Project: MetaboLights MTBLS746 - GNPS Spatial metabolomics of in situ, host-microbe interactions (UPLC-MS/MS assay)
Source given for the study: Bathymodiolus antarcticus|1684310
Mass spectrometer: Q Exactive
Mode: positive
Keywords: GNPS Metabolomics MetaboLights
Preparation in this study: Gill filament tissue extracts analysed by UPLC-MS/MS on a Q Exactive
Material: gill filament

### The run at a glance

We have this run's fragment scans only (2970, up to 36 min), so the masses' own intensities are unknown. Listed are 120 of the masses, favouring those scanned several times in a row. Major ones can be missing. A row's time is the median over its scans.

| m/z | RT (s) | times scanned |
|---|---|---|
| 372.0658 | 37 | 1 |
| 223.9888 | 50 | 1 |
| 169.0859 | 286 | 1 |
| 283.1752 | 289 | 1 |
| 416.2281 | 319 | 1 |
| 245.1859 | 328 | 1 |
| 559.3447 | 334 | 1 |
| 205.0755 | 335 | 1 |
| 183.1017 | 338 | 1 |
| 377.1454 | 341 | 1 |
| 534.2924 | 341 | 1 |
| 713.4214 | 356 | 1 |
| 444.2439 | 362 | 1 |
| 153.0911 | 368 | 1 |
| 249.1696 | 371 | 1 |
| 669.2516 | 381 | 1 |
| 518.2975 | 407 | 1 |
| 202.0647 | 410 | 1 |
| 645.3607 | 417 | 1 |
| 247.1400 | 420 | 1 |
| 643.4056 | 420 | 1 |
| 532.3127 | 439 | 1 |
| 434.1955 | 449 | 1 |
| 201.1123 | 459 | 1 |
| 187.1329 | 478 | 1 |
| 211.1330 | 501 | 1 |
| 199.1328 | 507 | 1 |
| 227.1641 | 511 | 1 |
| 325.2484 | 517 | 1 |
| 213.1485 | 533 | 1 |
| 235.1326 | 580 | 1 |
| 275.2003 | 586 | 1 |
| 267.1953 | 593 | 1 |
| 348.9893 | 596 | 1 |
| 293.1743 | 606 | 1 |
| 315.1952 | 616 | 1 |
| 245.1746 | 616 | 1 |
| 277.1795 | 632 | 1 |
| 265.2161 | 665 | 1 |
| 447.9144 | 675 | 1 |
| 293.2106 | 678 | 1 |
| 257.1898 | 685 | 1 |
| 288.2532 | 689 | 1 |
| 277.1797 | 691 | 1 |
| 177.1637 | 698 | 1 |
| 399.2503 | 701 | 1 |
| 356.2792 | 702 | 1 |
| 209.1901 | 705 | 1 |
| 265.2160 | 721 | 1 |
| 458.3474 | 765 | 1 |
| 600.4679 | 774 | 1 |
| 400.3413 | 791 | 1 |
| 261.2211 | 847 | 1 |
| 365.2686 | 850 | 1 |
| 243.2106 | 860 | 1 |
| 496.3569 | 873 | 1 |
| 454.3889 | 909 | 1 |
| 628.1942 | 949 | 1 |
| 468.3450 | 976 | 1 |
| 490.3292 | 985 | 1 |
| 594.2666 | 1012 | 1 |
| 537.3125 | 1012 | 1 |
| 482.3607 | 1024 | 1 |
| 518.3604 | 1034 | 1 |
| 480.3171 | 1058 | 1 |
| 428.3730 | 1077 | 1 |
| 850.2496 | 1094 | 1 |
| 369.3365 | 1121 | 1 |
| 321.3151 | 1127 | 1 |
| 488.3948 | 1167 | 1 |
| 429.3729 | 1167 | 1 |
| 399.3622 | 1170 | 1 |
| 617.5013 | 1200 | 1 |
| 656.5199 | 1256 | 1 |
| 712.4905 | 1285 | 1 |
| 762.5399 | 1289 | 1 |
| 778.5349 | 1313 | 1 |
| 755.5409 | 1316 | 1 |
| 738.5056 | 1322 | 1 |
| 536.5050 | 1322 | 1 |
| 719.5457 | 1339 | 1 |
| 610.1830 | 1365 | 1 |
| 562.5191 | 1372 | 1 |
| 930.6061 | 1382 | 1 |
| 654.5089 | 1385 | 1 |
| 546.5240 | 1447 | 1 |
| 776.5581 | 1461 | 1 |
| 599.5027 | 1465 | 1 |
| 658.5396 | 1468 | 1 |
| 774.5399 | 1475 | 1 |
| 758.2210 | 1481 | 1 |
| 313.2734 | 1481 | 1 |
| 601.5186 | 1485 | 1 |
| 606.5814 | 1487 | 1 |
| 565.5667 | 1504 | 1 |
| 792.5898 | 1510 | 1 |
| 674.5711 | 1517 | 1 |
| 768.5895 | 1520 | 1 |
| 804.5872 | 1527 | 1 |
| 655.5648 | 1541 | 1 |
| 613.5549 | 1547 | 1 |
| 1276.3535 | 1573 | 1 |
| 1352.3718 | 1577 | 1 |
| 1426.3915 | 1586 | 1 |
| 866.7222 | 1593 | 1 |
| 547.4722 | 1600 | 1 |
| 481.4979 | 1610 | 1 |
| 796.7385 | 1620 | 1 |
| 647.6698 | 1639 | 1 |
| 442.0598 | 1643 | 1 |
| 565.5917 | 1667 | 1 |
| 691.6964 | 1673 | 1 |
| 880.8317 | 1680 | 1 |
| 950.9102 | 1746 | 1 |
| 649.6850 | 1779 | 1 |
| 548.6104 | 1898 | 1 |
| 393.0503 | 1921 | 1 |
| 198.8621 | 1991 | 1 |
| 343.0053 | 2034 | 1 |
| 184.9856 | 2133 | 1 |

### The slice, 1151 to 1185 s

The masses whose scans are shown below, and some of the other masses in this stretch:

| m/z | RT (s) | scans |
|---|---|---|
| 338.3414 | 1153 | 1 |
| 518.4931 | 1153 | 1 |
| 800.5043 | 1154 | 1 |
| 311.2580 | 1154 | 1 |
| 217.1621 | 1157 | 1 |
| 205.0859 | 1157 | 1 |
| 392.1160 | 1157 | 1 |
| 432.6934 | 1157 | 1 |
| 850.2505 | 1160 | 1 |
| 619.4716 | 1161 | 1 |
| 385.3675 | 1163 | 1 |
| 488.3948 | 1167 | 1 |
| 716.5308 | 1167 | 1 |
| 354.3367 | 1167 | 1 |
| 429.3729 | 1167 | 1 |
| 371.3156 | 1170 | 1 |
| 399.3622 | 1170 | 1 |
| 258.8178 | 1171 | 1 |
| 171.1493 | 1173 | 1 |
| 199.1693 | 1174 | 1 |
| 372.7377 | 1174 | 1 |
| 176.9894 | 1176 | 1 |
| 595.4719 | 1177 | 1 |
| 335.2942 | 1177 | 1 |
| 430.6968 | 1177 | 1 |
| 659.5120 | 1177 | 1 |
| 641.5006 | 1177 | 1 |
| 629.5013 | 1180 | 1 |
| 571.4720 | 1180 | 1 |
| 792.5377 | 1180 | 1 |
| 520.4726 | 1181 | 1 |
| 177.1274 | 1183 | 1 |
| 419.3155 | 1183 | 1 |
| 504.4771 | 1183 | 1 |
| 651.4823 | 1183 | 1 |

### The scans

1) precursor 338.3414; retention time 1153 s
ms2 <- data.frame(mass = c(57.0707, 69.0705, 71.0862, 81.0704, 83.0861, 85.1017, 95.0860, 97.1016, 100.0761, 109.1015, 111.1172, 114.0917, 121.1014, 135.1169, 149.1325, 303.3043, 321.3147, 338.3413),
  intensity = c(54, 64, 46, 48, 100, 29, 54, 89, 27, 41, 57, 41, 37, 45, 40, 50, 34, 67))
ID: Lipid FA 22:1 amide (C22H43NO, [M+H]+), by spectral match. (fatty acid amide).
Assigned peaks:
338.3413 C22H44NO+ (precursor)
149.1325 C11H17+
135.1169 C10H15+
121.1014 C9H13+
114.0917 C6H12NO+
111.1172 C8H15+
109.1015 C8H13+
100.0761 C5H10NO+
97.1016 C7H13+
95.0860 C7H11+
85.1017 C6H13+
83.0861 C6H11+
81.0704 C6H9+
71.0862 C5H11+
69.0705 C5H9+
57.0707 C4H9+

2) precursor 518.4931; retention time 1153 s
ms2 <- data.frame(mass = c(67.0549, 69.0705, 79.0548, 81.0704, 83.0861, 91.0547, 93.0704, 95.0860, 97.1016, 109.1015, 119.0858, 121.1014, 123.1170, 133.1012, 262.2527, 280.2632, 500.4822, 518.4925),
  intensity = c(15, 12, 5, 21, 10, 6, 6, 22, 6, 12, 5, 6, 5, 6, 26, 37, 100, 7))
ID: The ion is C34H64NO2+.

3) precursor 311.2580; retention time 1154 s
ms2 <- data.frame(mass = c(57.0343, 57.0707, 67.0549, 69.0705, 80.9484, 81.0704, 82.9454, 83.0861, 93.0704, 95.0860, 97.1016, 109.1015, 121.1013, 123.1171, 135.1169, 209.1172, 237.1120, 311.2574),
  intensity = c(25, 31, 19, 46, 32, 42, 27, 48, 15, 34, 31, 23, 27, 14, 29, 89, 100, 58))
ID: The ion is C19H35O3+. Class: Glycerolipids.
Assigned peaks:
311.2574 C19H35O3+ (precursor)
135.1169 C10H15+ (C9H20O3 lost)
123.1171 C9H15+ (C10H20O3 lost)
121.1013 C9H13+ (C10H22O3 lost)
109.1015 C8H13+
97.1016 C7H13+
95.0860 C7H11+
93.0704 C7H9+
83.0861 C6H11+
81.0704 C6H9+
69.0705 C5H9+
67.0549 C5H7+
57.0707 C4H9+
57.0343 C3H5O+

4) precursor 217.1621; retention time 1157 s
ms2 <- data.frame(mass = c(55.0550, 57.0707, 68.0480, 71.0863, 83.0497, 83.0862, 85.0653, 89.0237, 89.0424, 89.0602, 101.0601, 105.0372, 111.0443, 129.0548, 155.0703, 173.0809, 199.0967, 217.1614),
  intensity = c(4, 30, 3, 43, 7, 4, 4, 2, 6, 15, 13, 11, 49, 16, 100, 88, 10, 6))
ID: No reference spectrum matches. No confident formula.

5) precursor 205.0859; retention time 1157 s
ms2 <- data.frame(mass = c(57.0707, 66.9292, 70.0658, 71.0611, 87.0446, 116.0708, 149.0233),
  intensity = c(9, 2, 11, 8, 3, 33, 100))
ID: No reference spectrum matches. No confident formula. Losses from the precursor: C4H8 to 149.0233. Small ions: 149.0233 C8H5O3+, 71.0611 C3H7N2+. Often a marker: 149.0233 (phthalate); isomers are possible.

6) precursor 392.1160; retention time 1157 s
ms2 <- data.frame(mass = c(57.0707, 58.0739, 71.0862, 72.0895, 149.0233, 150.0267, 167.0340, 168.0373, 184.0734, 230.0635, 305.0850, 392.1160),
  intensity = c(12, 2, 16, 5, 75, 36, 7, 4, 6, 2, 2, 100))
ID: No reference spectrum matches. No confident formula. Small ions: 149.0233 C8H5O3+, 71.0862 C5H11+. Often a marker: 149.0233 (phthalate); isomers are possible.

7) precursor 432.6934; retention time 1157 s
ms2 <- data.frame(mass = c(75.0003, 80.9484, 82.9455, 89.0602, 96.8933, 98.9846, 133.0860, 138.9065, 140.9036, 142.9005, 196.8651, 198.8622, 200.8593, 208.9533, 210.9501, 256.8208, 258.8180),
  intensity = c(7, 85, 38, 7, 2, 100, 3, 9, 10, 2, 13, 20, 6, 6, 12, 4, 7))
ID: Reads as inorganic or metal-containing ion.

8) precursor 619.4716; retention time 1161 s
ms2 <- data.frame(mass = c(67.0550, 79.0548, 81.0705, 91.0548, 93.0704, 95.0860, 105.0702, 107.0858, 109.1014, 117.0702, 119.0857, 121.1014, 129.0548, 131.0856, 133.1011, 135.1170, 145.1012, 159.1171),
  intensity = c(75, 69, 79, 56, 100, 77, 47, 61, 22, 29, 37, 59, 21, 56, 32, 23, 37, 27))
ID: Ion formula probably C41H63O4+.
Assigned peaks:
159.1171 C12H15+
145.1012 C11H13+
135.1170 C10H15+
133.1011 C10H13+
131.0856 C10H11+
129.0548 C6H9O3+
121.1014 C9H13+
119.0857 C9H11+
117.0702 C9H9+
109.1014 C8H13+
107.0858 C8H11+
105.0702 C8H9+
95.0860 C7H11+
93.0704 C7H9+
91.0548 C7H7+
81.0705 C6H9+
79.0548 C6H7+
67.0550 C5H7+

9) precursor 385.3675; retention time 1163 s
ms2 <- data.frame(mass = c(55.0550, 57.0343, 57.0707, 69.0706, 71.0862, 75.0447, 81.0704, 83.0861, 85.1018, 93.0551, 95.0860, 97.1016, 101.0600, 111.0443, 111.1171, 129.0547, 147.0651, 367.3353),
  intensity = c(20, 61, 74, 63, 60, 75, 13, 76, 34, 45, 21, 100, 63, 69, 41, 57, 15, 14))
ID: Likely formula C24H48O3 ([M+H]+, ion C24H49O3+).
Assigned peaks:
111.1171 C8H15+
101.0600 C5H9O2+
97.1016 C7H13+
95.0860 C7H11+
93.0551 C3H9O3+
85.1018 C6H13+
83.0861 C6H11+
81.0704 C6H9+
75.0447 C3H7O2+
71.0862 C5H11+
69.0706 C5H9+
57.0707 C4H9+
57.0343 C3H5O+
55.0550 C4H7+
Candidates for C24H48O3 [M+H]+, with the chance of each:
hexyl 12-hydroxyoctadecanoate, CCCCCCOC(=O)CCCCCCCCCCC(O)CCCCCC, p=6%
hydroxytetracosanoate, CCCCCCCCCCCCCCCCCCCCCCC(O)C(=O)O, p=6%
not listed, p=88%

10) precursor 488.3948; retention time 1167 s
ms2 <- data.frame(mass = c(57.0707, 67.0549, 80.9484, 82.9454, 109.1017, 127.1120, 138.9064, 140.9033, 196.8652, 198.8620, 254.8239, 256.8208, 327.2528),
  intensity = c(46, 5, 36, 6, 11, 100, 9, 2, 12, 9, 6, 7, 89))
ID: Ion formula probably C27H54NO6+.
Assigned peaks:
127.1120 C8H15O+
109.1017 C8H13+
67.0549 C5H7+
57.0707 C4H9+

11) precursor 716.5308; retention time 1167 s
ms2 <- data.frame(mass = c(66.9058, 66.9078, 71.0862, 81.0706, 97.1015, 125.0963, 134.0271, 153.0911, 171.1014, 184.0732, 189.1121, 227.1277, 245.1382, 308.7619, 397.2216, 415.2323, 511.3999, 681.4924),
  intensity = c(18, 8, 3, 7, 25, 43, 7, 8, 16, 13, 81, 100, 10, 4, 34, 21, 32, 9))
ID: Ion formula probably C39H74NO10+.
Assigned peaks:
511.3999 C30H55O6+
245.1382 C12H21O5+
227.1277 C12H19O4+
189.1121 C9H17O4+
171.1014 C9H15O3+
153.0911 C9H13O2+
125.0963 C8H13O+
97.1015 C7H13+
81.0706 C6H9+

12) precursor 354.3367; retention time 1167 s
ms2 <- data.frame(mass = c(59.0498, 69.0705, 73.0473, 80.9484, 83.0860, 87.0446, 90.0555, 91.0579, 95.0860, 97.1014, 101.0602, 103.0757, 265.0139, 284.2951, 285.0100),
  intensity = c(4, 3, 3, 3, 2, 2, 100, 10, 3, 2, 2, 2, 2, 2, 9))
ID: Likely formula C22H43NO2 ([M+H]+, ion C22H44NO2+). Class: Carboxylic acids and derivatives.
Assigned peaks:
90.0555 C3H8NO2+

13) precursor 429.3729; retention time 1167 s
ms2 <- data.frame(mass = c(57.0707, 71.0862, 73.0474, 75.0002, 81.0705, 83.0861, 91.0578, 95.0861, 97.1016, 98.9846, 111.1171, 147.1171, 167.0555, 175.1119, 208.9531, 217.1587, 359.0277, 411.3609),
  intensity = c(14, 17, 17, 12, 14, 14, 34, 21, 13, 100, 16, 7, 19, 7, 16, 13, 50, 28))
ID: Ion formula probably C29H49O2+. Some main peaks are unassigned, so the spectrum may be mixed.

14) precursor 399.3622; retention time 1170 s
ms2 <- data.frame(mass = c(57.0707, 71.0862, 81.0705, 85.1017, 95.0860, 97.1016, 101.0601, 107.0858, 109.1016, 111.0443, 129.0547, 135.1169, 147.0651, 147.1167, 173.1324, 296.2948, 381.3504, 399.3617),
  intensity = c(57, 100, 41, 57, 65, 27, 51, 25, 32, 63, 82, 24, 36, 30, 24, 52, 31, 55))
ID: The ion is C28H47O+.
Assigned peaks:
399.3617 C28H47O+ (precursor)
173.1324 C13H17+
147.1167 C11H15+
135.1169 C10H15+
109.1016 C8H13+
107.0858 C8H11+
97.1016 C7H13+
95.0860 C7H11+
85.1017 C6H13+
81.0705 C6H9+
71.0862 C5H11+
57.0707 C4H9+
Candidates for C28H46O [M+H]+, with the chance of each:
ergosta-5,7-dien-3betabeta-ol, CC(C)C(C)CCC(C)C1CCC2C3=CC=C4CC(O)CCC4(C)C3CCC21C, p=8%
22-Dihydroergocalciferol, C=C1CCC(O)CC1=CC=C1CCCC2(C)C1CCC2C(C)CCC(C)C(C)C, p=7%
4alpha-methyl-5alpha-cholest-7-en-3-one, CC(C)CCCC(C)C1CCC2C3=CCC4C(C)C(=O)CCC4(C)C3CCC21C, p=4%
not listed, p=81%

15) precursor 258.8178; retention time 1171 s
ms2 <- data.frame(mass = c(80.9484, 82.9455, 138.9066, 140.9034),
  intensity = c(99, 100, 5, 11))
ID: Reads as inorganic or metal-containing ion.

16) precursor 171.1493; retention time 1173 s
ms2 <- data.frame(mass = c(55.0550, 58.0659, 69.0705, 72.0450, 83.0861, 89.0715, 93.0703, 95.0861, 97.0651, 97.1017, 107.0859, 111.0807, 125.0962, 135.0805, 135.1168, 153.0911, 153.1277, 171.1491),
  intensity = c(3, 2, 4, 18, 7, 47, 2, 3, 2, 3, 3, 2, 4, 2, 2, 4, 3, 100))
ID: [M+H]+ of C9H18N2O; a weak lead is 3-Cyclohexyl-1,1-dimethylurea, CN(C)C(=O)NC1CCCCC1 or something close to it.
Assigned peaks:
171.1491 C9H19N2O+ (precursor)
125.0962 C8H13O+ (CH6N2 lost)
107.0859 C8H11+
97.1017 C7H13+ (C2H6N2O lost)
97.0651 C6H9O+ (C3H10N2 lost)
95.0861 C7H11+ (C2H8N2O lost)
93.0703 C7H9+
89.0715 C3H9N2O+ (C6H10 lost)
83.0861 C6H11+ (C3H8N2O lost)
72.0450 C3H6NO+ (C6H13N lost)
69.0705 C5H9+ (C4H10N2O lost)
55.0550 C4H7+ (C5H12N2O lost)
Candidates for C9H18N2O [M+H]+, with the chance of each:
3-Cyclohexyl-1,1-dimethylurea, CN(C)C(=O)NC1CCCCC1, p=31%
not listed, p=69%

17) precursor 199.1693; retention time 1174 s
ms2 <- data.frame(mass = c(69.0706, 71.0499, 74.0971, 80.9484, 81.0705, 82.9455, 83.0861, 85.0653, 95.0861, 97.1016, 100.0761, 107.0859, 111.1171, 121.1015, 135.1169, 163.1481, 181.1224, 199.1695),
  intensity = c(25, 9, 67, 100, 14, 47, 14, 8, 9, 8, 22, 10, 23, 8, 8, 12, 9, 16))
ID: Likely formula C12H22O2 ([M+H]+, ion C12H23O2+). Some main peaks are unassigned, so the spectrum may be mixed.

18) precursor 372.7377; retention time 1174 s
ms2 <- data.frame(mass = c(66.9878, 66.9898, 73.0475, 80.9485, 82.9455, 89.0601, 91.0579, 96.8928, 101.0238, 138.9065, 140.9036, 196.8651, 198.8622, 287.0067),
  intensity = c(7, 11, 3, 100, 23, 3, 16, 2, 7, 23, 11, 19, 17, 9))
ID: Reads as inorganic or metal-containing ion.

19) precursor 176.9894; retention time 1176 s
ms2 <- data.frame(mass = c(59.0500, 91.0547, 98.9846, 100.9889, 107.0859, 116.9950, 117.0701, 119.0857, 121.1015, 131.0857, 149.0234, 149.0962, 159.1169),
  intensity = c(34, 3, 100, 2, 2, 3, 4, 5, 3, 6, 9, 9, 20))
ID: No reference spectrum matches. No confident formula.

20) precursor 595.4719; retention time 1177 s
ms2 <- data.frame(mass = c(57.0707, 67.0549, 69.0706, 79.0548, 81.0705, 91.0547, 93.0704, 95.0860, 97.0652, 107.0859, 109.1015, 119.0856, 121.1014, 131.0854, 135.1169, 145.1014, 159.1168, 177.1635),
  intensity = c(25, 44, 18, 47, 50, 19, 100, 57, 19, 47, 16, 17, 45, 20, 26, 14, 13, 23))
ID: The ion is C39H63O4+. Class: Glycerolipids.
Assigned peaks:
177.1635 C13H21+
159.1168 C12H15+
145.1014 C11H13+
135.1169 C10H15+
131.0854 C10H11+
121.1014 C9H13+
119.0856 C9H11+
109.1015 C8H13+
107.0859 C8H11+
97.0652 C6H9O+
95.0860 C7H11+
93.0704 C7H9+
91.0547 C7H7+
81.0705 C6H9+
79.0548 C6H7+
69.0706 C5H9+
67.0549 C5H7+
57.0707 C4H9+

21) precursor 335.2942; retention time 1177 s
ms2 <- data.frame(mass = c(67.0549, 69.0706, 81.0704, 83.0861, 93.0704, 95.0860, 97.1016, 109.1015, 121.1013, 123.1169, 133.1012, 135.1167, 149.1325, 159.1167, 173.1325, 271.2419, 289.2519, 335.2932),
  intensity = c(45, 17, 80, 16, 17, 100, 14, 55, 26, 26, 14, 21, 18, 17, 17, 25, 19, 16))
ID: The ion is C22H39O2+.
Assigned peaks:
335.2932 C22H39O2+ (precursor)
271.2419 C20H31+
173.1325 C13H17+
159.1167 C12H15+
149.1325 C11H17+ (C11H22O2 lost)
135.1167 C10H15+
133.1012 C10H13+
123.1169 C9H15+
121.1013 C9H13+
109.1015 C8H13+
97.1016 C7H13+
95.0860 C7H11+
93.0704 C7H9+
83.0861 C6H11+
81.0704 C6H9+
69.0706 C5H9+
67.0549 C5H7+

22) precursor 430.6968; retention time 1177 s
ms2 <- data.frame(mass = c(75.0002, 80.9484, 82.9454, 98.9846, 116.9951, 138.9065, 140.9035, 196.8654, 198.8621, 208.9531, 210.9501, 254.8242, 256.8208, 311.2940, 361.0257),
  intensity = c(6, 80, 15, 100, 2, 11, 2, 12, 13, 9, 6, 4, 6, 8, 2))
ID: Reads as inorganic or metal-containing ion.

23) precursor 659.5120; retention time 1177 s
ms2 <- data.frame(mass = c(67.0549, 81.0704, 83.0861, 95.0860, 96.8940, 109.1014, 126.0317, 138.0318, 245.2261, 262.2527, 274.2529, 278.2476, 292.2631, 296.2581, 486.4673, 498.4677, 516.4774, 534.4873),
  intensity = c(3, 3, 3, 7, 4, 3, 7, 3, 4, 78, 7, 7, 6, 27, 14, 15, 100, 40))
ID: Probably PE-Cer 34:2;O2, C36H71N2O6P, as [M+H]+.
Assigned peaks:
516.4774 C34H62NO2+
498.4677 C34H60NO+
486.4673 C33H60NO+
274.2529 C19H32N+
262.2527 C18H32N+
126.0317 C2H9NO3P+
95.0860 C7H11+

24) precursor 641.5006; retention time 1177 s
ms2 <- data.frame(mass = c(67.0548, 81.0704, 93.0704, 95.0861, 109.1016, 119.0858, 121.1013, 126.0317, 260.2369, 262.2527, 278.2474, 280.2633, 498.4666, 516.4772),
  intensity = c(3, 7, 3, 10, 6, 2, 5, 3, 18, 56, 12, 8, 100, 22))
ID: Ion formula probably C36H70N2O5P+. Another ion of the same compound would help confirm this.

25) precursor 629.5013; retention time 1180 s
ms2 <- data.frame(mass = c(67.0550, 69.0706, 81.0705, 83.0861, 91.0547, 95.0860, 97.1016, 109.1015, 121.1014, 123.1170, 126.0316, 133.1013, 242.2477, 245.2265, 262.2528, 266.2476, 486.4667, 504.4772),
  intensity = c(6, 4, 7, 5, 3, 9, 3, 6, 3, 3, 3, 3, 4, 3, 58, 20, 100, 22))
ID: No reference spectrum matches. No confident formula. Small ions: 109.1015 C8H13+, 95.0860 C7H11+, 81.0705 C6H9+.

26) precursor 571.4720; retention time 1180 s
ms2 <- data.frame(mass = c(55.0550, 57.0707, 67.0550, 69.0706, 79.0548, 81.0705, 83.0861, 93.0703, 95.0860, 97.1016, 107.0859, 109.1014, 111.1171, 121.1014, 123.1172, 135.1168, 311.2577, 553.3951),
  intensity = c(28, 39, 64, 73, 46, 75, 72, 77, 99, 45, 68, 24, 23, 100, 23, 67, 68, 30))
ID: Likely formula C37H64O5 ([M+H-H2O]+, ion C37H63O4+).
Assigned peaks:
135.1168 C10H15+
123.1172 C9H15+
121.1014 C9H13+
111.1171 C8H15+
109.1014 C8H13+
107.0859 C8H11+
97.1016 C7H13+
95.0860 C7H11+
93.0703 C7H9+
83.0861 C6H11+
81.0705 C6H9+
79.0548 C6H7+
69.0706 C5H9+
67.0550 C5H7+
57.0707 C4H9+
55.0550 C4H7+

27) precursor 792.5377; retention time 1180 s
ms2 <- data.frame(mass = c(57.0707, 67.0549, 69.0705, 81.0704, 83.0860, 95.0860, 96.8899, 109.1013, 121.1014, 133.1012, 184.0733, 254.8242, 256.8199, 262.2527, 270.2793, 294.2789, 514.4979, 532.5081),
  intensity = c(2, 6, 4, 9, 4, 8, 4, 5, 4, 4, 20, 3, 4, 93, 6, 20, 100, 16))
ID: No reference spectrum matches. No confident formula. Small ions: 109.1013 C8H13+, 95.0860 C7H11+, 81.0704 C6H9+, 67.0549 C5H7+.

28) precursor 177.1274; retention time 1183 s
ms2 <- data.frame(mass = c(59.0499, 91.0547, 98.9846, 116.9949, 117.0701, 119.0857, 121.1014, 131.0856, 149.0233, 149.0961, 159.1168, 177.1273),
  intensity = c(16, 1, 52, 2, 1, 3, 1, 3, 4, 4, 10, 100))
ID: The ion is C12H17O+.

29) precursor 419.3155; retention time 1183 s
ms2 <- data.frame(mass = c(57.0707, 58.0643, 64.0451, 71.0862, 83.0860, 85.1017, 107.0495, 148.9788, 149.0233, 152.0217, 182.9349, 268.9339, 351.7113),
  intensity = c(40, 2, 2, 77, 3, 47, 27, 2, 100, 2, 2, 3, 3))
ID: C26H43O4+ fits the precursor's mass; [M+H]+ of C26H42O4. Structure not assigned.
Assigned peaks:
149.0233 C8H5O3+
107.0495 C7H7O+
85.1017 C6H13+
71.0862 C5H11+
57.0707 C4H9+

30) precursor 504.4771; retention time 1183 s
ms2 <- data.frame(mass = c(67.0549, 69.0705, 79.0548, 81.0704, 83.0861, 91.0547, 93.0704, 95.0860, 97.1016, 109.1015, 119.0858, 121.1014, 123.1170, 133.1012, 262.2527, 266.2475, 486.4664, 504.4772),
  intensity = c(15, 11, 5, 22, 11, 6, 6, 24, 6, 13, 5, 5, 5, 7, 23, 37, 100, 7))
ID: The ion is C33H62NO2+.

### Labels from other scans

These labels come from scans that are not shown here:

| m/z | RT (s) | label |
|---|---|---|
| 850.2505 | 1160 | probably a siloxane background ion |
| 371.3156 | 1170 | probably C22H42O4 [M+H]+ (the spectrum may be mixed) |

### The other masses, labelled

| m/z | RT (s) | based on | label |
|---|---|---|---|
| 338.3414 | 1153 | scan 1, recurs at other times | putatively FA 22:1 amide, C22H43NO [M+H]+, usually a lab contaminant (perhaps background, or a peak's tail) |
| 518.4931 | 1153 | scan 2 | probably C34H64NO2+ |
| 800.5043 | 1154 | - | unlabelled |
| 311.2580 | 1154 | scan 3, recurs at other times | C19H35O3+ (perhaps background, or a peak's tail) |
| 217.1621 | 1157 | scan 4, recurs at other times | unlabelled (perhaps background, or a peak's tail) |
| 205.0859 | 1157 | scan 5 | unlabelled |
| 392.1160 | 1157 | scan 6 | unlabelled |
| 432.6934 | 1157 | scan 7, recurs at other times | probably an inorganic or metal-containing ion (perhaps background, or a peak's tail) |
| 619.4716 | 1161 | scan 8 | tentatively C41H63O4+ |
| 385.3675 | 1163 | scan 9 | probably C24H48O3 [M+H]+ |
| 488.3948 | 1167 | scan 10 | tentatively C27H54NO6+ |
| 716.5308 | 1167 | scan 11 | tentatively C39H74NO10+ |
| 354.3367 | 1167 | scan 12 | probably C22H43NO2 [M+H]+ |
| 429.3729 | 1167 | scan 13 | tentatively C29H49O2+ (the spectrum may be mixed) |
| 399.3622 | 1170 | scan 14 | C28H47O+ |
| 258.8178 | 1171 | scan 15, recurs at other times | probably an inorganic or metal-containing ion (perhaps background, or a peak's tail) |
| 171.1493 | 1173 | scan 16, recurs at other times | tentatively 3-Cyclohexyl-1,1-dimethylurea or an isomer, C9H18N2O [M+H]+ (perhaps background, or a peak's tail) |
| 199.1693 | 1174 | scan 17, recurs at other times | probably C12H22O2 [M+H]+ (the spectrum may be mixed) (perhaps background, or a peak's tail) |
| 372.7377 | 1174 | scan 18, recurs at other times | probably an inorganic or metal-containing ion (perhaps background, or a peak's tail) |
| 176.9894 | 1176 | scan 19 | unlabelled |
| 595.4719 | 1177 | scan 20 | C39H63O4+ |
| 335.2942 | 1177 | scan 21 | C22H39O2+ |
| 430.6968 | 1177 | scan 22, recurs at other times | probably an inorganic or metal-containing ion (perhaps background, or a peak's tail) |
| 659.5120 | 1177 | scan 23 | likely PE-Cer 34:2;O2, C36H71N2O6P [M+H]+ |
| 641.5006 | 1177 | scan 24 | tentatively C36H70N2O5P+ |
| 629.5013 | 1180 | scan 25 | unlabelled |
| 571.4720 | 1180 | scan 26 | probably C37H64O5 [M+H-H2O]+ |
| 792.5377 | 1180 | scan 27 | unlabelled |
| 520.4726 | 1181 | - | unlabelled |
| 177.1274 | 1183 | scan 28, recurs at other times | probably C12H17O+ (perhaps background, or a peak's tail) |
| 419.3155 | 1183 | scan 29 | probably C26H42O4 [M+H]+ |
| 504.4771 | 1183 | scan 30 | probably C33H62NO2+ |
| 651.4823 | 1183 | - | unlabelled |